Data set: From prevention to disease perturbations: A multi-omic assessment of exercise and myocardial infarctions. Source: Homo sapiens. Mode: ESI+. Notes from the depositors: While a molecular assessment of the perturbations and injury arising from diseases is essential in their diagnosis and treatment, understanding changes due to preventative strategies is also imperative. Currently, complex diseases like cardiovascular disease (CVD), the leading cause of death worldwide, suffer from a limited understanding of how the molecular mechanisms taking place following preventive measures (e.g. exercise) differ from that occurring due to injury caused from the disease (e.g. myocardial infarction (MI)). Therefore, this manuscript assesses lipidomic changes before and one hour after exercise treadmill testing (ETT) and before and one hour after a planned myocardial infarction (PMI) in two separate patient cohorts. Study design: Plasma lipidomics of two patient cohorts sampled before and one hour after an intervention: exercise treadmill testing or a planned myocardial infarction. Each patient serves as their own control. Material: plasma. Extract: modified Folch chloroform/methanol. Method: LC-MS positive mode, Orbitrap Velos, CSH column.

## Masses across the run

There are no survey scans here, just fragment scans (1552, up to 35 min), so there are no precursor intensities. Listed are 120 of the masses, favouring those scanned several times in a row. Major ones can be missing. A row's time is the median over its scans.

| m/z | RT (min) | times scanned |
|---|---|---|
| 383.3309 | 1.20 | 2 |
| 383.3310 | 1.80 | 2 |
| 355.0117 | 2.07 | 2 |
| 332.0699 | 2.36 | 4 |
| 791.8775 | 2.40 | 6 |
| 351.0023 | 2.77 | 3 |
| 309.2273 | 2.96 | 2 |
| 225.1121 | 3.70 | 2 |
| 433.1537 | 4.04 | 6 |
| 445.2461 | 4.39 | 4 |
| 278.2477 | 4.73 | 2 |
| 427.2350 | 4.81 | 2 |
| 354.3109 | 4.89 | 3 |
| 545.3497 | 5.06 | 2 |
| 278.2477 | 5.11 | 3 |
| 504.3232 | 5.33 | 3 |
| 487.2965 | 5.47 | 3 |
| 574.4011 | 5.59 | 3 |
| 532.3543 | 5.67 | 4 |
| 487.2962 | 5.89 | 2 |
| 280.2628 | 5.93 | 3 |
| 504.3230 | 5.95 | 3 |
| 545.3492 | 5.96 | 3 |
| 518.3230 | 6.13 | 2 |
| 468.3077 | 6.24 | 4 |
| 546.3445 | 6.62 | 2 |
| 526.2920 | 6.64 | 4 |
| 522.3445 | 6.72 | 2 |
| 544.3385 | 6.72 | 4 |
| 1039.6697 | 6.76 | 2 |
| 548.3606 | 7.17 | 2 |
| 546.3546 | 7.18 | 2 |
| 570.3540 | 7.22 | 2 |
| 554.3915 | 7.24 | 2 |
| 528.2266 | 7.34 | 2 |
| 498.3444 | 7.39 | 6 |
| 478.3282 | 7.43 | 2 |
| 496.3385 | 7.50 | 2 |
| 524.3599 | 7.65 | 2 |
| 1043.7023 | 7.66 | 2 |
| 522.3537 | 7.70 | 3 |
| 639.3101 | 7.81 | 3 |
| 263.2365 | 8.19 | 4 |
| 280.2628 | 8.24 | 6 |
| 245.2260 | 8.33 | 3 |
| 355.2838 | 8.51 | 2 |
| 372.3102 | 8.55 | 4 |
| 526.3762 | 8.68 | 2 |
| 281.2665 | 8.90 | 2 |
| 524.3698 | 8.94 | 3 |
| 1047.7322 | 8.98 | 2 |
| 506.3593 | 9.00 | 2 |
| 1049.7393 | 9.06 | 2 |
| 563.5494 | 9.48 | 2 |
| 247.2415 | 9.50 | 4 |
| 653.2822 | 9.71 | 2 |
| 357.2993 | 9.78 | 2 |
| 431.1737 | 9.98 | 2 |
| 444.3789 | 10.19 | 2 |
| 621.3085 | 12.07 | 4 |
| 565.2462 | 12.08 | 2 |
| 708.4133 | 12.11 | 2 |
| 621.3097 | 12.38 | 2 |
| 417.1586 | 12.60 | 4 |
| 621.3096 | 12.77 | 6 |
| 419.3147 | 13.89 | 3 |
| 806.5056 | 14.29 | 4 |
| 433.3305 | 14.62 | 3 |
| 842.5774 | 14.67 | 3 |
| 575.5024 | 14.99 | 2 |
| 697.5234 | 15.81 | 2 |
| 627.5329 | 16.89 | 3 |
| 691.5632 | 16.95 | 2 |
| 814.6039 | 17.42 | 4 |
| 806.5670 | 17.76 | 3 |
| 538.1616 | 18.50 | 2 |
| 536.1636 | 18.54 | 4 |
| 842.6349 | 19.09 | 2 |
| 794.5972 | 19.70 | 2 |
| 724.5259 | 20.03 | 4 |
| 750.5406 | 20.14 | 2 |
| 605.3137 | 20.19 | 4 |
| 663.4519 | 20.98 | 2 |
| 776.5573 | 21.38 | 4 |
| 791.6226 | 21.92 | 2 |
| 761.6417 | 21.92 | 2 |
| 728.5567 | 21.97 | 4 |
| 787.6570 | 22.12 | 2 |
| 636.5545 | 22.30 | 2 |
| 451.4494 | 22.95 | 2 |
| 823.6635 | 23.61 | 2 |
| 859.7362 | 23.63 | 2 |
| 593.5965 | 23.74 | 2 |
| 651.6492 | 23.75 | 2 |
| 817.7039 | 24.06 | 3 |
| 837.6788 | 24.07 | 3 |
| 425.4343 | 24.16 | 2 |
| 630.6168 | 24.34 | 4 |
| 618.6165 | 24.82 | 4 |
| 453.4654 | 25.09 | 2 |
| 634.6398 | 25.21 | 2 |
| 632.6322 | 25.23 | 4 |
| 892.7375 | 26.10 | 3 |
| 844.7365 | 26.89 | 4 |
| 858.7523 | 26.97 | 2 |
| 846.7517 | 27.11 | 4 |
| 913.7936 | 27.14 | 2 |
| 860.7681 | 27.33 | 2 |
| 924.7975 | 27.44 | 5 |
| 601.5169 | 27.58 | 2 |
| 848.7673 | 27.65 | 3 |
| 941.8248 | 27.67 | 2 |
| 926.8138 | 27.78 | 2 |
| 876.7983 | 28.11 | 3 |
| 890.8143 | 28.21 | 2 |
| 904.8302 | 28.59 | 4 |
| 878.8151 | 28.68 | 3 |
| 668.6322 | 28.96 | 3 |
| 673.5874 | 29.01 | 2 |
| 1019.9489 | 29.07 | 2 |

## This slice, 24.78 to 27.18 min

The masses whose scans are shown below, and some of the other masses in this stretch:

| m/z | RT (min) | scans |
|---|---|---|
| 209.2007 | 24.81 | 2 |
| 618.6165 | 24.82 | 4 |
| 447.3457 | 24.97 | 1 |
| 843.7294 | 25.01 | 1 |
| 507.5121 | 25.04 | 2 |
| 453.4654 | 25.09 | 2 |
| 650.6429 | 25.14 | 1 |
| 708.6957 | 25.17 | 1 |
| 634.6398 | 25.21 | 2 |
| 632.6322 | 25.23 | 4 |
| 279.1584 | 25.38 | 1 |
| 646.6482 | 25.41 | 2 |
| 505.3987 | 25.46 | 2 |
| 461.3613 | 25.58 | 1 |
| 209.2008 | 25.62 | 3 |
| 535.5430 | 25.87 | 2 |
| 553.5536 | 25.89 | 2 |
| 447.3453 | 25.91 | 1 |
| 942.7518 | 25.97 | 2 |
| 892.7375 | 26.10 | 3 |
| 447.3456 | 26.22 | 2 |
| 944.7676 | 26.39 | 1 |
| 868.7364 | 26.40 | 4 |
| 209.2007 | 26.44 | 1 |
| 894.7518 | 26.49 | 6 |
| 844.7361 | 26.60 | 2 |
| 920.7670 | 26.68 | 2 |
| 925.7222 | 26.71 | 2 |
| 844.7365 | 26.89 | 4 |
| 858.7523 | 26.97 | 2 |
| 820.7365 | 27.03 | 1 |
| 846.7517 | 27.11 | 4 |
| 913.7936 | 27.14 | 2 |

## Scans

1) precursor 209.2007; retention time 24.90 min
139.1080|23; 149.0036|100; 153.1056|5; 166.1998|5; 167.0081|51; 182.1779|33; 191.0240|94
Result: The ion is C13H25N2+. A better scan would help confirm this. Some main peaks are unassigned, so the spectrum may be mixed.

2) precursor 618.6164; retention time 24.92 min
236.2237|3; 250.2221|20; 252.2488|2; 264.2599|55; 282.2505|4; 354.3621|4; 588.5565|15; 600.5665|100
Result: The ion is C41H80NO2+. A better scan would help confirm this. Some main peaks are unassigned, so the spectrum may be mixed.

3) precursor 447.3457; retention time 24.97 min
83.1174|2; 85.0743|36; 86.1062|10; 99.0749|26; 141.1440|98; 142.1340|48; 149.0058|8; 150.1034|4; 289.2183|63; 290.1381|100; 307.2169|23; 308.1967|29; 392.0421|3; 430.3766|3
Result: Ion formula probably C28H47O4+. A better scan would help confirm this. Some main peaks are unassigned, so the spectrum may be mixed.

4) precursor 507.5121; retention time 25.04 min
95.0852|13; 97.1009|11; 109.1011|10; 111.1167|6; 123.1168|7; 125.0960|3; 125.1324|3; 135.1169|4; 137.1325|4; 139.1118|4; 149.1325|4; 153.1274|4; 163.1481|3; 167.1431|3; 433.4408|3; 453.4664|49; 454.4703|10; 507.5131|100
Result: Ion formula probably C34H67O2+.
Assigned peaks: 507.5131 C34H67O2+ precursor; 453.4664 C30H61O2+; 433.4408 C30H57O+; 167.1431 C11H19O+; 163.1481 C12H19+; 153.1274 C10H17O+; 149.1325 C11H17+; 139.1118 C9H15O+; 137.1325 C10H17+; 135.1169 C10H15+; 125.1324 C9H17+; 125.0960 C8H13O+; 123.1168 C9H15+; 111.1167 C8H15+; 109.1011 C8H13+; 97.1009 C7H13+; 95.0852 C7H11+

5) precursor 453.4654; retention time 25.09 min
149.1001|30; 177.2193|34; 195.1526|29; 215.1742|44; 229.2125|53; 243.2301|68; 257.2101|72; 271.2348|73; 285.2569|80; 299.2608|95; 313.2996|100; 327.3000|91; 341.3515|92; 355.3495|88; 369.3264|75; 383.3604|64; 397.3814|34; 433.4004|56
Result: Ion formula probably C30H61O2+. Some main peaks are unassigned, so the spectrum may be mixed.

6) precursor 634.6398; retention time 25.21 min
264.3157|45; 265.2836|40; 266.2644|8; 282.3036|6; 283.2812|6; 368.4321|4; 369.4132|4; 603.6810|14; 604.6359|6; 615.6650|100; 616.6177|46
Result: Ion formula probably C42H82NO2+. The selected precursor is its M+2 isotope peak.

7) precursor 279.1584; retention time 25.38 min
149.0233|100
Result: Ion C16H23O4+, likely [M+H]+ of C16H22O4; structure open. A better scan would help confirm this.
Candidates for C16H22O4 [M+H]+, with the chance of each: 25% Dibutyl phthalate, CCCCOC(=O)c1ccccc1C(=O)OCCCC; 7% Diisobutyl phthalate, CC(C)COC(=O)c1ccccc1C(=O)OCC(C)C; 5% Octyl hydrogen phthalate, CCCCCCCCOC(=O)c1ccccc1C(=O)O; 63% not listed
Assigned peaks: 149.0233 C8H5O3+

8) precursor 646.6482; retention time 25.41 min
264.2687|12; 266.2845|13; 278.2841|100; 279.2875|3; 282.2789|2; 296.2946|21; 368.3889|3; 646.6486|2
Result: The ion is C43H84NO2+. Class: Sphingolipids.
Assigned peaks: 646.6486 C43H84NO2+ precursor; 296.2946 C19H38NO+; 278.2841 C19H36N+; 266.2845 C18H36N+; 264.2687 C18H34N+

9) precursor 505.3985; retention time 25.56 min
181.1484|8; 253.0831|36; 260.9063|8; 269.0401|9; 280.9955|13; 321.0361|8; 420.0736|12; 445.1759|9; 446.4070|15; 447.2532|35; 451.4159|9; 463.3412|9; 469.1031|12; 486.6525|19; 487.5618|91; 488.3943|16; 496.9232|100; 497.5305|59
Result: Ion formula probably C30H53N2O4+. A better scan would help confirm this.

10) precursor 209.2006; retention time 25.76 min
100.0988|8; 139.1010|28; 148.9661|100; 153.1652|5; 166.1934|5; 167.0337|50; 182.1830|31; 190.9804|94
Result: The ion is C13H25N2+. A better scan would help confirm this. Some main peaks are unassigned, so the spectrum may be mixed.

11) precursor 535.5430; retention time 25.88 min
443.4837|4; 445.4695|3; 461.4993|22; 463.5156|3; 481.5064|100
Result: Ion formula probably C36H71O2+. A better scan would help confirm this.

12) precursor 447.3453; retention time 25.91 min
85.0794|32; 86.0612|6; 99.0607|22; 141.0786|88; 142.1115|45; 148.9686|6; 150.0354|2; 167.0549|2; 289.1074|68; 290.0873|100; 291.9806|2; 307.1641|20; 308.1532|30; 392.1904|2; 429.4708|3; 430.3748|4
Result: Ion formula probably C28H47O4+. A better scan would help confirm this. Some main peaks are unassigned, so the spectrum may be mixed.

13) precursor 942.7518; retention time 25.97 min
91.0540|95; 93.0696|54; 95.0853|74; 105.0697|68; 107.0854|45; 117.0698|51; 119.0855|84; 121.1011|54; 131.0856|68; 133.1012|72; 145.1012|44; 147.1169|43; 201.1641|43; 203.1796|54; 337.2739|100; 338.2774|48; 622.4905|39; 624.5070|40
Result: Ion C61H100NO6+, likely [M+NH4]+ of C61H96O6; structure open. Class: Glycerolipids.
Assigned peaks: 337.2739 C21H37O3+; 203.1796 C15H23+; 201.1641 C15H21+; 147.1169 C11H15+; 145.1012 C11H13+; 133.1012 C10H13+; 131.0856 C10H11+; 121.1011 C9H13+; 119.0855 C9H11+; 117.0698 C9H9+; 107.0854 C8H11+; 105.0697 C8H9+; 95.0853 C7H11+; 93.0696 C7H9+; 91.0540 C7H7+

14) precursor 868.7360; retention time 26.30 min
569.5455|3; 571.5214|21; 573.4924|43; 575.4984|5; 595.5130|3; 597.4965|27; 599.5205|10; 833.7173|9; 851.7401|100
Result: Ion formula probably C55H98NO6+.

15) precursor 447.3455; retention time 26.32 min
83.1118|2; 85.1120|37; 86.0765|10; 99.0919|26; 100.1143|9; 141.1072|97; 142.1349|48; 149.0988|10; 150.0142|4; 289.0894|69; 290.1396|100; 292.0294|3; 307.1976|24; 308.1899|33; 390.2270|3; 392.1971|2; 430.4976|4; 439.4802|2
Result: Ion formula probably C28H47O4+. A better scan would help confirm this. Some main peaks are unassigned, so the spectrum may be mixed.

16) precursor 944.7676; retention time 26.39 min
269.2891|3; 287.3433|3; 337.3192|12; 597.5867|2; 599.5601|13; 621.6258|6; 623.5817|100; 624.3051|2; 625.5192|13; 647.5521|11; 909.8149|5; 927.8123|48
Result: Ion formula probably C61H102NO6+. A better scan would help confirm this.
Assigned peaks: 625.5192 C41H69O4+; 599.5601 C37H75O5+

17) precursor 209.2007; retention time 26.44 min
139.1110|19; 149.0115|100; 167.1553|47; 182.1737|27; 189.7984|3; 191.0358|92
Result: The ion is C13H25N2+. A better scan would help confirm this. Some main peaks are unassigned, so the spectrum may be mixed.

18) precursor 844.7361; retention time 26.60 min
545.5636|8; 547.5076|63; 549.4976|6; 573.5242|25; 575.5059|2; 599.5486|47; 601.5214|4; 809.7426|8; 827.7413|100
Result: The ion is C53H98NO6+. Class: Glycerolipids. A better scan would help confirm this.
Assigned peaks: 601.5214 C39H69O4+; 573.5242 C38H69O3+; 547.5076 C36H67O3+; 545.5636 C38H73O+

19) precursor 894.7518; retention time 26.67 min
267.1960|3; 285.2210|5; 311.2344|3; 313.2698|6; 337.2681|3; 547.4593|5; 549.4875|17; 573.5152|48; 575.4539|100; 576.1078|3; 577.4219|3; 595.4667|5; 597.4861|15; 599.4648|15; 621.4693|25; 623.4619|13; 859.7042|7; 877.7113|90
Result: The ion is C57H100NO6+.

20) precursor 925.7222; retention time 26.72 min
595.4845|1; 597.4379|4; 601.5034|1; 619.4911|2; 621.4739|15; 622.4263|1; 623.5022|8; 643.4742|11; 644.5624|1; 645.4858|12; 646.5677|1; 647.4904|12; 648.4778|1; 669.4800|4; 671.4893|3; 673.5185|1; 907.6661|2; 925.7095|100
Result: Ion formula probably C59H98NaO6+. A better scan would help confirm this.

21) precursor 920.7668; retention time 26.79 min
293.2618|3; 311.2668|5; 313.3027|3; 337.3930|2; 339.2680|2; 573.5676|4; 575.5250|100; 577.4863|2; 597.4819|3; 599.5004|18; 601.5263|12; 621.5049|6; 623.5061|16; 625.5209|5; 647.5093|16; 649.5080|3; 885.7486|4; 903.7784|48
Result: Ion C59H102NO6+, likely [M+NH4]+ of C59H98O6; structure open. Class: Glycerolipids.
Assigned peaks: 647.5093 C39H69NO6+•; 625.5209 C41H69O4+; 623.5061 C41H67O4+; 599.5004 C39H67O4+; 575.5250 C34H71O6+

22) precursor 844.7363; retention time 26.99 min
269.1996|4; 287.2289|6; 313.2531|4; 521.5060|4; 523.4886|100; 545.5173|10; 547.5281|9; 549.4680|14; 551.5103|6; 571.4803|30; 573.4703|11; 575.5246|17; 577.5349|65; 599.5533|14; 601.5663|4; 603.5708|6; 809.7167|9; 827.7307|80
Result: Ion formula probably C53H98NO6+.

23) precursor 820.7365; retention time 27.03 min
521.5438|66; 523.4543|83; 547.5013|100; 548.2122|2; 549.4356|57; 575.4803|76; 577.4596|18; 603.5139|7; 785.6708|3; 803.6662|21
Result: Ion formula probably C51H98NO6+. A better scan would help confirm this. Some main peaks are unassigned, so the spectrum may be mixed.

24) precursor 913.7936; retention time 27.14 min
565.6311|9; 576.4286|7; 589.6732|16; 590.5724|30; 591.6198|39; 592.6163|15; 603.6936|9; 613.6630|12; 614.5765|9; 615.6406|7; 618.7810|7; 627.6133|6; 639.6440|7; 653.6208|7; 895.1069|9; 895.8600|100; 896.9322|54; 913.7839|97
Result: Ion formula probably C57H105N2O6+. Another ion of the same compound would help confirm this.

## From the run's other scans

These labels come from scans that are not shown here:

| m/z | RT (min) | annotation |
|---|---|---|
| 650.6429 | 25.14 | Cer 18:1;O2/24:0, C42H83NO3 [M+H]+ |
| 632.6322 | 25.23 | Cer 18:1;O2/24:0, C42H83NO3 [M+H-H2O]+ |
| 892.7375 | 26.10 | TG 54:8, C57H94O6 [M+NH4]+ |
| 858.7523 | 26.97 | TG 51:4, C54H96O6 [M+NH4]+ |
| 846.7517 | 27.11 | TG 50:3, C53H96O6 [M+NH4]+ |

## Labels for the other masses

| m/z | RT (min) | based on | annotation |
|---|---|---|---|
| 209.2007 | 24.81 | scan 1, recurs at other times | probably C13H25N2+ (the spectrum may be mixed) (perhaps background, or a peak's tail) |
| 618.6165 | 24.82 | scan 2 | probably C41H80NO2+ (the spectrum may be mixed) |
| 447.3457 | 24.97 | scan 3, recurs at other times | tentatively C28H47O4+ (the spectrum may be mixed) (perhaps background, or a peak's tail) |
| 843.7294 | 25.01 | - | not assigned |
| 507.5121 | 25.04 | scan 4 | tentatively C34H67O2+ |
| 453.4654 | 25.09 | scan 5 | tentatively C30H61O2+ (the spectrum may be mixed) |
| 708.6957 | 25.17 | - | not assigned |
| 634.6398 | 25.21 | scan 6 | perhaps an isotope peak of C42H82NO2+ |
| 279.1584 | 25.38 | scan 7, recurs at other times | probably C16H22O4 [M+H]+ (perhaps background, or a peak's tail) |
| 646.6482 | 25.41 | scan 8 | C43H84NO2+ |
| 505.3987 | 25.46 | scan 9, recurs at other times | tentatively C30H53N2O4+ (perhaps background, or a peak's tail) |
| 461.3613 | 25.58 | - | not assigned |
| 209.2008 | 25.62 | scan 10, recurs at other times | probably C13H25N2+ (the spectrum may be mixed) (perhaps background, or a peak's tail) |
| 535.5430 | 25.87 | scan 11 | tentatively C36H71O2+ |
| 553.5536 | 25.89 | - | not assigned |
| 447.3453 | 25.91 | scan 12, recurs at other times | tentatively C28H47O4+ (the spectrum may be mixed) (perhaps background, or a peak's tail) |
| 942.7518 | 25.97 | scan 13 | probably C61H96O6 [M+NH4]+ |
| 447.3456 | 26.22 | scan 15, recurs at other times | tentatively C28H47O4+ (the spectrum may be mixed) (perhaps background, or a peak's tail) |
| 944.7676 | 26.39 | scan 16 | tentatively C61H102NO6+ |
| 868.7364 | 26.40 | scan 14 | tentatively C55H98NO6+ |
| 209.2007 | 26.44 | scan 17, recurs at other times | probably C13H25N2+ (the spectrum may be mixed) (perhaps background, or a peak's tail) |
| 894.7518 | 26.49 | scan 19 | probably C57H100NO6+ |
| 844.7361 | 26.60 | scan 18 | probably C53H98NO6+ |
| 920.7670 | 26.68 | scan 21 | probably C59H98O6 [M+NH4]+ |
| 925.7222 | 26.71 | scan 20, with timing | probably [M+Na]+ of the molecule that gives 920.7670 (C59H98O6) |
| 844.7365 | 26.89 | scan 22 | tentatively C53H98NO6+ |
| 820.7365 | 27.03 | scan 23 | tentatively C51H98NO6+ (the spectrum may be mixed) |
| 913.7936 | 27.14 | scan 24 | tentatively C57H105N2O6+ |

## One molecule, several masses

- At 26.68 min, 2 masses probably come from one molecule, C59H98O6: 920.7670 [M+NH4]+ and 925.7222 [M+Na]+.